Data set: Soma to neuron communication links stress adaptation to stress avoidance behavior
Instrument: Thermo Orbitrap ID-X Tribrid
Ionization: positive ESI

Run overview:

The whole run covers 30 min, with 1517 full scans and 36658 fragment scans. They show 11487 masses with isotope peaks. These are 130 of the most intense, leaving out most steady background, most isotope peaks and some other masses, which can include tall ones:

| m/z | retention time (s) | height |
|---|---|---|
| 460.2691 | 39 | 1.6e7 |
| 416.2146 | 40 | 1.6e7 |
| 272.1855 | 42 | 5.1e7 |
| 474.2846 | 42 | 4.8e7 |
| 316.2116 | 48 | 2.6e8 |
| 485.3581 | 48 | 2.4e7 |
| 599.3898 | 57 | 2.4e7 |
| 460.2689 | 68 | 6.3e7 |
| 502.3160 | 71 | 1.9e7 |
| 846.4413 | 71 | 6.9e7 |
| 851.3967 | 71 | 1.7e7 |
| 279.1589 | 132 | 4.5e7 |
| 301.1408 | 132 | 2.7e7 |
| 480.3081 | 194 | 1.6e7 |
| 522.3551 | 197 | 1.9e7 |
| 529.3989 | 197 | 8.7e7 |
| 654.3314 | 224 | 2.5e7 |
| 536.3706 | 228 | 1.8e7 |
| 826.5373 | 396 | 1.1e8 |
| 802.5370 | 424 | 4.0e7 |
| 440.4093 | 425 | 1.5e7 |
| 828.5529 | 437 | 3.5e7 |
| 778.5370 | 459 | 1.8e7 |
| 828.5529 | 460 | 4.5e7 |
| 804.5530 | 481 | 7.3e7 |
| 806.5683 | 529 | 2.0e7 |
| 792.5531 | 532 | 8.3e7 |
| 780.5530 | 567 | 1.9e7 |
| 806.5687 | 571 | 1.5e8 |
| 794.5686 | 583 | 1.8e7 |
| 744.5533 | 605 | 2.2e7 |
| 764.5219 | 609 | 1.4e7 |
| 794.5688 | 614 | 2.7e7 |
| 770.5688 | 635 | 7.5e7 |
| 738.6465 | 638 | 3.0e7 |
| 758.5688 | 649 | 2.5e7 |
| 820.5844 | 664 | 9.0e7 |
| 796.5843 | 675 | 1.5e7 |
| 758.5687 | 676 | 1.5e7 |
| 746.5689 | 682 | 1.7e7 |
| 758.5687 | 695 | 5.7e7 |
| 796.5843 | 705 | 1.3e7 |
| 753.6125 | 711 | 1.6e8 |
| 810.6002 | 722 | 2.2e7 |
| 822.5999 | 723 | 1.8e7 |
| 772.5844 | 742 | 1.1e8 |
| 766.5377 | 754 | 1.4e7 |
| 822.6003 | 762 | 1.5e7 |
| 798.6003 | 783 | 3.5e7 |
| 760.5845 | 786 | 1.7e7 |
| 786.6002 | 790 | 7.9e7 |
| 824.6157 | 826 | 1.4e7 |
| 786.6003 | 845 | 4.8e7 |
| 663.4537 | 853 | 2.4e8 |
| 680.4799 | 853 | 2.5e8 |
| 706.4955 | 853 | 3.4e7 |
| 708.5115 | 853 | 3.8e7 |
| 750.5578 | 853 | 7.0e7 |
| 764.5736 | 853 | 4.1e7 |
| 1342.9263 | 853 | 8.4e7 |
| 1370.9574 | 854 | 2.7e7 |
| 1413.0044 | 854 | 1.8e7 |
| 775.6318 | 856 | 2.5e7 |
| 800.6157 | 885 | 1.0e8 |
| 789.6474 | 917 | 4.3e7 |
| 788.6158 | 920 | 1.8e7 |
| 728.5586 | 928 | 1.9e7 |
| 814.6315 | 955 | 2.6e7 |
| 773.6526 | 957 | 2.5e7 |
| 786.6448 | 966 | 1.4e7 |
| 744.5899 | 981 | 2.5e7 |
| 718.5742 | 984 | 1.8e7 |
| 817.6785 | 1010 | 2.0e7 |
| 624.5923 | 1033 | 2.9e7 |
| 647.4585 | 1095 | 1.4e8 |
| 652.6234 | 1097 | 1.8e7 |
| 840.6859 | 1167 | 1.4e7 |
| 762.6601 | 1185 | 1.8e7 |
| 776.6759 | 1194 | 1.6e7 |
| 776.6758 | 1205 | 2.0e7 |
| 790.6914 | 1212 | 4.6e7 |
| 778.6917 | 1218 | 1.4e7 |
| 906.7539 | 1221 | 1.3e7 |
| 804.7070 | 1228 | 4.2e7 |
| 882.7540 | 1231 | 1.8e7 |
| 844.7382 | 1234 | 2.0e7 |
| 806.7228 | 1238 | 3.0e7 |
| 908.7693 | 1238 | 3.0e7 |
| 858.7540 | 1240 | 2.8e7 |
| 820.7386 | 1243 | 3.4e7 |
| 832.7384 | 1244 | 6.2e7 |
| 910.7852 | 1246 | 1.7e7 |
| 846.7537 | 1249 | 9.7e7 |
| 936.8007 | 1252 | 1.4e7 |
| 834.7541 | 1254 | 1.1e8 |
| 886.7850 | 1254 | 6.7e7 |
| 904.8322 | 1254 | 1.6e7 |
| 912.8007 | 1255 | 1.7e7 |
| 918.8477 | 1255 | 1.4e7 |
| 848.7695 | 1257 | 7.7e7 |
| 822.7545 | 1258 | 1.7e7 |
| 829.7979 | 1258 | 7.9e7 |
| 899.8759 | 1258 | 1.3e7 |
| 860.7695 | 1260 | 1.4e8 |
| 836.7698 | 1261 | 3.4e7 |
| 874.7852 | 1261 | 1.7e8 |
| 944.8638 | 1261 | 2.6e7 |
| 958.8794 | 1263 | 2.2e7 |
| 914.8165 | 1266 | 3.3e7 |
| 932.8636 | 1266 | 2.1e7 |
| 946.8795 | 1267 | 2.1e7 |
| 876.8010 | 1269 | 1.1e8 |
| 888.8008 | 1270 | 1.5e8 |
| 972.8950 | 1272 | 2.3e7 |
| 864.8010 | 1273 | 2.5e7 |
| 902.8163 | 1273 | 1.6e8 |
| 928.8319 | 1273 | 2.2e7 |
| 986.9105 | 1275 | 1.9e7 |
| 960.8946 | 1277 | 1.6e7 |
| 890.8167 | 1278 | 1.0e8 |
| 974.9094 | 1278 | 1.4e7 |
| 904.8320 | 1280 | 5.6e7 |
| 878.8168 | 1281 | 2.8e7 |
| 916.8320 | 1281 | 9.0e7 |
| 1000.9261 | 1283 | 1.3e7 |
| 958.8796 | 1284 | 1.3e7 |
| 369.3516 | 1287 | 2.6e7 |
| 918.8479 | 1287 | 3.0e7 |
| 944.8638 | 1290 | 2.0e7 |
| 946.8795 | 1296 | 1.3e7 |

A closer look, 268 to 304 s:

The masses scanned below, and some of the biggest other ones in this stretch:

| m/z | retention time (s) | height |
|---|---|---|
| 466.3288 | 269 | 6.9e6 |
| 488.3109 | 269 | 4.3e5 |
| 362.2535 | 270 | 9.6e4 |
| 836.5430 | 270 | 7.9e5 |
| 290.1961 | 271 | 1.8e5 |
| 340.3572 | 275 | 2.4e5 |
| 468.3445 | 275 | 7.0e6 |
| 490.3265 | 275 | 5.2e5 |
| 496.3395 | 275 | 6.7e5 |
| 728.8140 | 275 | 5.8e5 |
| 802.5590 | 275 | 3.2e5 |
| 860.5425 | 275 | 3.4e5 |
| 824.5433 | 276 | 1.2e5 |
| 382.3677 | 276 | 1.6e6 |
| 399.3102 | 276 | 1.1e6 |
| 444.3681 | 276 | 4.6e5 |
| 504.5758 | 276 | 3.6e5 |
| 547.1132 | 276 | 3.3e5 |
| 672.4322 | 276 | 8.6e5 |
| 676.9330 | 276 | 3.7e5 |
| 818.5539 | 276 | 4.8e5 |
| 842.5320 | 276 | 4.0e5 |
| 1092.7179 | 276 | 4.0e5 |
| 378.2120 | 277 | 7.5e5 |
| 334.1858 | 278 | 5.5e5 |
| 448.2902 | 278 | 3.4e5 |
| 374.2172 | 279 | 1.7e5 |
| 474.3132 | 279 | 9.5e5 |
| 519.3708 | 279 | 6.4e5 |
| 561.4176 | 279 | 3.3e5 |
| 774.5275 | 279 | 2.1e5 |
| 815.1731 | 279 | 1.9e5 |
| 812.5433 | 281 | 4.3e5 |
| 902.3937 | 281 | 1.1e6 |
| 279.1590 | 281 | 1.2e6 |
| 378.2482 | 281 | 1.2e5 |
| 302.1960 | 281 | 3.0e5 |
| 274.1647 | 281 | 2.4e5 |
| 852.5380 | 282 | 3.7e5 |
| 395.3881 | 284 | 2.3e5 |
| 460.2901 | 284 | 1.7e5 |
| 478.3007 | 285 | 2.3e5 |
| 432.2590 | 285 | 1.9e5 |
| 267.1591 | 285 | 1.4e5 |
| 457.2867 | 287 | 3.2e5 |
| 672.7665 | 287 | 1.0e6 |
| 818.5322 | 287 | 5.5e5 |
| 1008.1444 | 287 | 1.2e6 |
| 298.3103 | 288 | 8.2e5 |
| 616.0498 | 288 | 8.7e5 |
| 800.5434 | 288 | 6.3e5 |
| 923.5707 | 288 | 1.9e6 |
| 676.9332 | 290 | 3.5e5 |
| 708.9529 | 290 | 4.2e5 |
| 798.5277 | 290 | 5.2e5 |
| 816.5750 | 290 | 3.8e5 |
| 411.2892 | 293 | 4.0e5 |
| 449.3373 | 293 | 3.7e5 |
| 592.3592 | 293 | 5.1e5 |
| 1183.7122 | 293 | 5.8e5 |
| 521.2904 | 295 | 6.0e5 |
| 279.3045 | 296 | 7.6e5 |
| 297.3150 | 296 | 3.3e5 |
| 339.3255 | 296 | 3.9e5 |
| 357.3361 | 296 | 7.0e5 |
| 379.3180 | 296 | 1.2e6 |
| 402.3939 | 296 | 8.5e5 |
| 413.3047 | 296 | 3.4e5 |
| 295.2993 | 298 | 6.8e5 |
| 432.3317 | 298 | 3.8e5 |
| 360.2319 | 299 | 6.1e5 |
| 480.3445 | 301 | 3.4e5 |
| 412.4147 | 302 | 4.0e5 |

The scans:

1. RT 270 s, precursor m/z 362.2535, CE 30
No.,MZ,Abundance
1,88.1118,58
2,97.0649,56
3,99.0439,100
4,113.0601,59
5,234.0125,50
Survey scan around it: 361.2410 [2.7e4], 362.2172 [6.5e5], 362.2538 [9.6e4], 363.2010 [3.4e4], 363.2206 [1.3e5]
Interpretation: Peaks explained: 113.0601 C6H9O2+, 99.0439 C5H7O2+, 97.0649 C6H9O+, 88.1118 C5H14N+. Best ion formula, uncertain: C18H36NO6+. The spectrum may be mixed.

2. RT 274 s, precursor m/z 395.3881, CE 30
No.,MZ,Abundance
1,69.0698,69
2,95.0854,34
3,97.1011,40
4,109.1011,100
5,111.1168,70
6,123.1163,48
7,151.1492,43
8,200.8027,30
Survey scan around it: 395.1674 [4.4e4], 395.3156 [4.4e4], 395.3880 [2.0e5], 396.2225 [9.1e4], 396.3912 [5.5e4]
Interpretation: Assigned product ions: 111.1168 C8H15+, 109.1011 C8H13+, 69.0698 C5H9+. Ion formula C26H51O2+; adduct and structure open.

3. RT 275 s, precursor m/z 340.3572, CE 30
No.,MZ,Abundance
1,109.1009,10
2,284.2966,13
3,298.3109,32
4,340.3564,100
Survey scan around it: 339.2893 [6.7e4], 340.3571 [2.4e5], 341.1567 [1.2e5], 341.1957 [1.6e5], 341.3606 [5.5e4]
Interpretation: Fragment formulas: 298.3109 C19H40NO+, 109.1009 C8H13+. Ion formula C22H46NO+; adduct and structure open.

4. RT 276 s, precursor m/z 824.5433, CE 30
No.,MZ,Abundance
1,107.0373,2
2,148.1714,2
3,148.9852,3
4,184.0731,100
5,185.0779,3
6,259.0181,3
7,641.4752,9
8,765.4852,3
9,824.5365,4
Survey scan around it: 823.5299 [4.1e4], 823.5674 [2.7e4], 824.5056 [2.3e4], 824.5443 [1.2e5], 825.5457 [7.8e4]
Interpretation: Ion formula C45H79NO10P+; adduct and structure open.

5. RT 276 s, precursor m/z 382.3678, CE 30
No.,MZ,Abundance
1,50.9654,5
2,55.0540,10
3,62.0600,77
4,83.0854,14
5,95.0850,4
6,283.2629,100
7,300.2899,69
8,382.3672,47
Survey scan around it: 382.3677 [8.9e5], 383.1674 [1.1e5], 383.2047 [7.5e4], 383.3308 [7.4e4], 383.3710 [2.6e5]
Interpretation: Peaks explained: 283.2629 C18H35O2+, 62.0600 C2H8NO+. N-acylethanolamine; NAE 22:1; C24H47NO2; [M+H]+.

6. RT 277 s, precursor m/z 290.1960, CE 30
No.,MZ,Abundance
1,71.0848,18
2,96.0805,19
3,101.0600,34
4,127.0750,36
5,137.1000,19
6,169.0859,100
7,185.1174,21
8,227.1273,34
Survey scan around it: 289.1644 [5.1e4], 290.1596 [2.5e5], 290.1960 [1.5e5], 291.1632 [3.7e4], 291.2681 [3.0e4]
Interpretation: Assigned product ions: 227.1273 C12H19O4+, 185.1174 C10H17O3+, 127.0750 C7H11O2+, 101.0600 C5H9O2+, 71.0848 C5H11+. Likely formula C14H24O5 ([M+NH4]+, ion C14H28NO5+). The spectrum may be mixed.

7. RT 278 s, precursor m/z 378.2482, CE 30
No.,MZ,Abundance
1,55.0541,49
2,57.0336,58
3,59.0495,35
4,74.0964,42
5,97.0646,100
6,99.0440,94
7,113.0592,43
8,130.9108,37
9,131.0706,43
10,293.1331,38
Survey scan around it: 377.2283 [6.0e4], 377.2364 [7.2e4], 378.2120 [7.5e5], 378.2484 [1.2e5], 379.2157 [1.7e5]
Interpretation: Best ion formula, uncertain: C18H36NO7+. A better scan would help confirm this. The spectrum may be mixed.

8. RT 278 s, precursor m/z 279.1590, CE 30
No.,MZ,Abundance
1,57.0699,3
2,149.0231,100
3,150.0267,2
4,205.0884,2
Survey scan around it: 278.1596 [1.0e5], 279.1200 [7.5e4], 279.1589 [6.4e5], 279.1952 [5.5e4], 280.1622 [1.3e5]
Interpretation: Likely formula C16H22O4 ([M+H]+, ion C16H23O4+).
Ranked candidates for C16H22O4 [M+H]+: Dibutyl phthalate, CCCCOC(=O)c1ccccc1C(=O)OCCCC, p=32%; Butyl isobutyl phthalate, CCCCOC(=O)c1ccccc1C(=O)OCC(C)C, p=6%; Octyl hydrogen phthalate, CCCCCCCCOC(=O)c1ccccc1C(=O)O, p=6%; Diisobutyl phthalate, CC(C)COC(=O)c1ccccc1C(=O)OCC(C)C, p=3%; something else, p=53%

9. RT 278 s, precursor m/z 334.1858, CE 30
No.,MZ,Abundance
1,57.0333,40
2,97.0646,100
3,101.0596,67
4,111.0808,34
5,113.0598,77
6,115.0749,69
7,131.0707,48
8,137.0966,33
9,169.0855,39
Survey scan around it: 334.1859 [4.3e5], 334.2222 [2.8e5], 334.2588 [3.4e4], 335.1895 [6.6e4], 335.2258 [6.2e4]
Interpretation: Assigned ions: 131.0707 C6H11O3+, 115.0749 C6H11O2+, 113.0598 C6H9O2+, 101.0596 C5H9O2+, 97.0646 C6H9O+, 57.0333 C3H5O+. Likely formula C15H24O7 ([M+NH4]+, ion C15H28NO7+).

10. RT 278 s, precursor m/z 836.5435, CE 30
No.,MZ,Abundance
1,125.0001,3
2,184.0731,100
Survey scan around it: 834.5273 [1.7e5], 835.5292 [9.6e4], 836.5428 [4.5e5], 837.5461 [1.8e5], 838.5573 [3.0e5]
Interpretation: [M+H]+ of C46H78NO10P; a weak lead is CCCc1oc(CCCCCCCCC(=O)OCC(COP(=O)([O-])OCC[N+](C)(C)C)OC(=O)CCCC=CCC=CCC=CCC=CCCCCCO)c(C)c1C or something close to it.

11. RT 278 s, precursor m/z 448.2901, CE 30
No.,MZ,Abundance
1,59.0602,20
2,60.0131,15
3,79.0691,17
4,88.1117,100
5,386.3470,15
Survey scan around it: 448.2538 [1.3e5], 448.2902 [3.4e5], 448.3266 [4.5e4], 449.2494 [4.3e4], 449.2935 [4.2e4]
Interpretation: Small ions: 88.1117 C5H14N+, 59.0602 C2H7N2+.

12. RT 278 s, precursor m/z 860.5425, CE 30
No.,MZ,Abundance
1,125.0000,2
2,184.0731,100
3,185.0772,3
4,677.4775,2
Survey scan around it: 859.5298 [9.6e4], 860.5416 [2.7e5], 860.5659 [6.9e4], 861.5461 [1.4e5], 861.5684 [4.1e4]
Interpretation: Best ion formula, uncertain: C46H80NNaO10P+. This ion alone may not settle the call.

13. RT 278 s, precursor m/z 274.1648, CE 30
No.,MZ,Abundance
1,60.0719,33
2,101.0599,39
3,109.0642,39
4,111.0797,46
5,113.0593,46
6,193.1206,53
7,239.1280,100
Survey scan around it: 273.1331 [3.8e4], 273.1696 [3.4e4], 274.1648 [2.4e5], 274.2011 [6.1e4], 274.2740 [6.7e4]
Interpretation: Peaks explained: 239.1280 C13H19O4+, 113.0593 C6H9O2+. Likely formula C13H20O5 ([M+NH4]+, ion C13H24NO5+).

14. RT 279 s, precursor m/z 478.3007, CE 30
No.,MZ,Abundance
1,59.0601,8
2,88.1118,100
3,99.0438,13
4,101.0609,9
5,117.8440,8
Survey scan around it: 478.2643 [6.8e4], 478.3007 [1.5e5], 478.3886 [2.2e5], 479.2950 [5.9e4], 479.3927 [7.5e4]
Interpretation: Small ions: 99.0438 C5H7O2+, 88.1118 C5H14N+, 59.0601 C2H7N2+. The spectrum may be mixed.

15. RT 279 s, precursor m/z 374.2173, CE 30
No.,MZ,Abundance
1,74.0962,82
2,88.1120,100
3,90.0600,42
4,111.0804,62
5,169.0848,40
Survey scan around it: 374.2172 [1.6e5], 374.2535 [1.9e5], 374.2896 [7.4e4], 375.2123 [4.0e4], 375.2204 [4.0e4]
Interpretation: Best ion formula, uncertain: C18H32NO7+. A better scan would help confirm this. The spectrum may be mixed.

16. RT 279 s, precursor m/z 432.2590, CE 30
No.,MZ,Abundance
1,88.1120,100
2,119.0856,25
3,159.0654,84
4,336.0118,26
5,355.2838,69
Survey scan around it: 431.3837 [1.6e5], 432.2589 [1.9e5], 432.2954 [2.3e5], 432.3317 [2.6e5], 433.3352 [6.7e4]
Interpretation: Small ions: 119.0856 C9H11+, 88.1120 C5H14N+. The spectrum may be mixed.

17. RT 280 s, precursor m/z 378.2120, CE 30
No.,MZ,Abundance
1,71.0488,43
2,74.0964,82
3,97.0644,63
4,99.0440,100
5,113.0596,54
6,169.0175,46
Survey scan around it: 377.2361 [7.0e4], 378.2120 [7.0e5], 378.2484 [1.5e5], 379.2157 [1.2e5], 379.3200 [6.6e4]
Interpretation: Ion formula C17H32NO8+; adduct and structure open. A better scan would help confirm this.

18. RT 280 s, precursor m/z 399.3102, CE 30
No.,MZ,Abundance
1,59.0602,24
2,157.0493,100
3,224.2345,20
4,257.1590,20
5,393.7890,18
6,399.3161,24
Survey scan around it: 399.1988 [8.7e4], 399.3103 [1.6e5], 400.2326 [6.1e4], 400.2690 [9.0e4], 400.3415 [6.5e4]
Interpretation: Best ion formula, uncertain: C23H43O5+. A better scan would help confirm this. The spectrum may be mixed.

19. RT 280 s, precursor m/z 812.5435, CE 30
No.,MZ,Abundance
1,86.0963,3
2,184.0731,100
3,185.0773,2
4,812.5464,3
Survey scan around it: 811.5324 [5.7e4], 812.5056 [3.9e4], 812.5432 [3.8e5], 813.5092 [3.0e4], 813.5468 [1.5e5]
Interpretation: Ion formula C44H79NO10P+; adduct and structure open.

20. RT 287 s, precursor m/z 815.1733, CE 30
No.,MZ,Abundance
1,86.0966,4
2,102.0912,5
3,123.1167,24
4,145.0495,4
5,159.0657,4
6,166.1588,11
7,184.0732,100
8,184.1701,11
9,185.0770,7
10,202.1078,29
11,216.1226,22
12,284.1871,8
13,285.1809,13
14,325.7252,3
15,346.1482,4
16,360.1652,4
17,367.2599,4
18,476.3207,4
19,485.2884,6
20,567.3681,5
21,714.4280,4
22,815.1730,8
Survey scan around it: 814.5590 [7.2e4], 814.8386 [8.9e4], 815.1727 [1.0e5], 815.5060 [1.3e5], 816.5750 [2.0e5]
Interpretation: Small ions: 166.1588 C11H20N+, 123.1167 C9H15+, 102.0912 C5H12NO+. The spectrum may be mixed.

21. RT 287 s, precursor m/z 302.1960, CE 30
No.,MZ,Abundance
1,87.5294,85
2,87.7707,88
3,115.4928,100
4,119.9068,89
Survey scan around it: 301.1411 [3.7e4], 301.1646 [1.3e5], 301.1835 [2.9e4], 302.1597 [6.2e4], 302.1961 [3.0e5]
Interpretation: Ion formula C15H28NO5+; adduct and structure open. A better scan would help confirm this. Some main peaks are unassigned, so the spectrum may be mixed.

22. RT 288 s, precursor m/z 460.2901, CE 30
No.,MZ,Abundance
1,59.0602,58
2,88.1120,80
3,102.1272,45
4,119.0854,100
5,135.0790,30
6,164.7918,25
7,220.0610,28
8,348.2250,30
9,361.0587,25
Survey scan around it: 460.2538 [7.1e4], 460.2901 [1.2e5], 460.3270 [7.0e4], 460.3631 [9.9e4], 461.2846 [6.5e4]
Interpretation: Best ion formula, uncertain: C23H42NO8+. The call may need more than this one scan. The spectrum may be mixed.

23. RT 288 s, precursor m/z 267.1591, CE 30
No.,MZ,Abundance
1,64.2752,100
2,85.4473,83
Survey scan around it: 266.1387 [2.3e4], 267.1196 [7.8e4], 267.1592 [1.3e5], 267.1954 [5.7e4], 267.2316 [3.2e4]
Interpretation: Ion formula C15H23O4+; adduct and structure open. A better scan would help confirm this. Some main peaks are unassigned, so the spectrum may be mixed. The spectrum may be mixed.

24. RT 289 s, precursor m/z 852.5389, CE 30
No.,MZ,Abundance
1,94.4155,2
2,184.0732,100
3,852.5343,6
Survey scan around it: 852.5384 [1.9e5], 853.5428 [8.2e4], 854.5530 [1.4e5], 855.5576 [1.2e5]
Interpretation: Best ion formula, uncertain: C46H79NO11P+. A better scan would help confirm this.

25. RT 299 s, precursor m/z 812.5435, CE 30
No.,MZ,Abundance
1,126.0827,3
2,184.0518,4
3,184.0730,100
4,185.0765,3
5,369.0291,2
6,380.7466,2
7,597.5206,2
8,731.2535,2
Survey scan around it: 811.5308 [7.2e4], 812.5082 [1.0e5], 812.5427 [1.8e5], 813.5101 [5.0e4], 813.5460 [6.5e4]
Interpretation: Likely formula C44H78NO10P ([M+H]+, ion C44H79NO10P+).

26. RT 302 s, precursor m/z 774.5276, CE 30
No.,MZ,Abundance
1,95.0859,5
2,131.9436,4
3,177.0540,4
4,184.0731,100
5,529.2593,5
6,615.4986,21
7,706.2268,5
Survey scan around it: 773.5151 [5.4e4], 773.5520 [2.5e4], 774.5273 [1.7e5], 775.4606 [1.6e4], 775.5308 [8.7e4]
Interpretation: Assigned product ions: 615.4986 C39H67O5+, 184.0731 C5H15NO4P+, 95.0859 C7H11+. Best ion formula, uncertain: C41H77NO10P+.

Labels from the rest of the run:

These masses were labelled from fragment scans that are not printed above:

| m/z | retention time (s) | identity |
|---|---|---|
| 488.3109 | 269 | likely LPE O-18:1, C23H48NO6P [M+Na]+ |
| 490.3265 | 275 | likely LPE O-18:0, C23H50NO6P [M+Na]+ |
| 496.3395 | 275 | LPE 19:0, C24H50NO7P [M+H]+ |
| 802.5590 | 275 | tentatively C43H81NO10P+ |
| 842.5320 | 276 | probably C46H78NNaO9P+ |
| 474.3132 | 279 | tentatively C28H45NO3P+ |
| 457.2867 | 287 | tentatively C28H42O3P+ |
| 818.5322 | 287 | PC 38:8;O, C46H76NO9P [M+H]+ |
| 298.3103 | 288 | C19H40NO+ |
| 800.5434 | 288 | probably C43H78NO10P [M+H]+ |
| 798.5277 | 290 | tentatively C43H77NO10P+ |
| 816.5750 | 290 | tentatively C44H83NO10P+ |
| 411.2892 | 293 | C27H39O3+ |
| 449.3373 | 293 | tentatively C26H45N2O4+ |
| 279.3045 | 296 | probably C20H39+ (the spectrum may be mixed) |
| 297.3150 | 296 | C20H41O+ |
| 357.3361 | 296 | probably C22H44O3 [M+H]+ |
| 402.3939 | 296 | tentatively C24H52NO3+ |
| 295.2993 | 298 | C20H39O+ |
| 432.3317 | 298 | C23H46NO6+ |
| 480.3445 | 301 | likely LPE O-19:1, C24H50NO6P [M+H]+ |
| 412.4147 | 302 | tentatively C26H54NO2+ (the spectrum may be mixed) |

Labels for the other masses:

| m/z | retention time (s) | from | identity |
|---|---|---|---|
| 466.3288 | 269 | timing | probably [M+H]+ of the molecule that gives 488.3109 (likely LPE O-18:1) |
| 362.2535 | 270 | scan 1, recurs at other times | tentatively C18H36NO6+ (the spectrum may be mixed) (perhaps background, or a peak's tail) |
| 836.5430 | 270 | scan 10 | tentatively CCCc1oc(CCCCCCCCC(=O)OCC(COP(=O)([O-])OCC[N+](C)(C)C)OC(=O)CCCC=CCC=CCC=CCC=CCCCCCO)c(C)c1C or an isomer, C46H78NO10P [M+H]+ |
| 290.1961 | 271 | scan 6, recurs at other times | probably C14H24O5 [M+NH4]+ (the spectrum may be mixed) (perhaps background, or a peak's tail) |
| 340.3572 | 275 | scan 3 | C22H46NO+ |
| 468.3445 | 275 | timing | probably [M+H]+ of the molecule that gives 490.3265 (likely LPE O-18:0) |
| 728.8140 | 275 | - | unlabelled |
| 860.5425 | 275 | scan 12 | tentatively C46H80NNaO10P+ |
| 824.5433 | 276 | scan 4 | C45H79NO10P+ |
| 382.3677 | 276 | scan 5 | NAE 22:1, C24H47NO2 [M+H]+ |
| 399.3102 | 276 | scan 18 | tentatively C23H43O5+ (the spectrum may be mixed) |
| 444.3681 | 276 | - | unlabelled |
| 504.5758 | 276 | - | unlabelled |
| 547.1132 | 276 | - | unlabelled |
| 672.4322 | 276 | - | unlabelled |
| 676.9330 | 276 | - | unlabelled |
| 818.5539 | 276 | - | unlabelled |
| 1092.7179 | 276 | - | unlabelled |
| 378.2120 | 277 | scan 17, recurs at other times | probably C17H32NO8+ (perhaps background, or a peak's tail) |
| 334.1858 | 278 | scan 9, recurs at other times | probably C15H24O7 [M+NH4]+ (perhaps background, or a peak's tail) |
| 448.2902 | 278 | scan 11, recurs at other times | unlabelled (perhaps background, or a peak's tail) |
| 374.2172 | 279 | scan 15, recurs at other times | tentatively C18H32NO7+ (the spectrum may be mixed) (perhaps background, or a peak's tail) |
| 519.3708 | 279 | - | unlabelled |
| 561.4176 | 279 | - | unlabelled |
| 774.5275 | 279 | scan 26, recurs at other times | tentatively C41H77NO10P+ (perhaps background, or a peak's tail) |
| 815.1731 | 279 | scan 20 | unlabelled |
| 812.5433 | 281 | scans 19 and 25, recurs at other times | probably C44H78NO10P [M+H]+ (perhaps background, or a peak's tail) |
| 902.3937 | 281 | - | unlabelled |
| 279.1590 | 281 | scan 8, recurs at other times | probably C16H22O4 [M+H]+ (perhaps background, or a peak's tail) |
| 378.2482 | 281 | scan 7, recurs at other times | tentatively C18H36NO7+ (the spectrum may be mixed) (perhaps background, or a peak's tail) |
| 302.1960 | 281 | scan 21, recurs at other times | probably C15H28NO5+ (the spectrum may be mixed) (perhaps background, or a peak's tail) |
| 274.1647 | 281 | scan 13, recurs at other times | probably C13H20O5 [M+NH4]+ (perhaps background, or a peak's tail) |
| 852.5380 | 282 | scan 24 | tentatively C46H79NO11P+ |
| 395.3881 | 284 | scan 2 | C26H51O2+ |
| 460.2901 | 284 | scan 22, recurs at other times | tentatively C23H42NO8+ (the spectrum may be mixed) (perhaps background, or a peak's tail) |
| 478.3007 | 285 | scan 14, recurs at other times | unlabelled (perhaps background, or a peak's tail) |
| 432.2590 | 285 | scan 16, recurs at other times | unlabelled (perhaps background, or a peak's tail) |
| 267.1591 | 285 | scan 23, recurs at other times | probably C15H23O4+ (the spectrum may be mixed) (perhaps background, or a peak's tail) |
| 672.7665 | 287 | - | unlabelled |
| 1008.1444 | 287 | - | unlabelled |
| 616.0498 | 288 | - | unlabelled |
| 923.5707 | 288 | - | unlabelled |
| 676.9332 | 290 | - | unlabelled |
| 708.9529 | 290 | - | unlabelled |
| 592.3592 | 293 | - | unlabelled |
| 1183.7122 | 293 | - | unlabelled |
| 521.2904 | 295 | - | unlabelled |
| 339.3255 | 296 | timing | probably [M+H-H2O]+ of the molecule that gives 357.3361 (C22H44O3) |
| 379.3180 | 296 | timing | probably [M+Na]+ of the molecule that gives 357.3361 (C22H44O3) |
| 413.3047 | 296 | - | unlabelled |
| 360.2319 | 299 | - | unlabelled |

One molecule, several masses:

- At 269 s, 2 masses probably come from one molecule, likely LPE O-18:1 (C23H48NO6P): 488.3109 [M+Na]+ and 466.3288 [M+H]+.
- At 275 s, 2 masses probably come from one molecule, likely LPE O-18:0 (C23H50NO6P): 490.3265 [M+Na]+ and 468.3445 [M+H]+.
- At 296 s, 3 masses probably come from one molecule, C22H44O3: 357.3361 [M+H]+, 379.3180 [M+Na]+ and 339.3255 [M+H-H2O]+.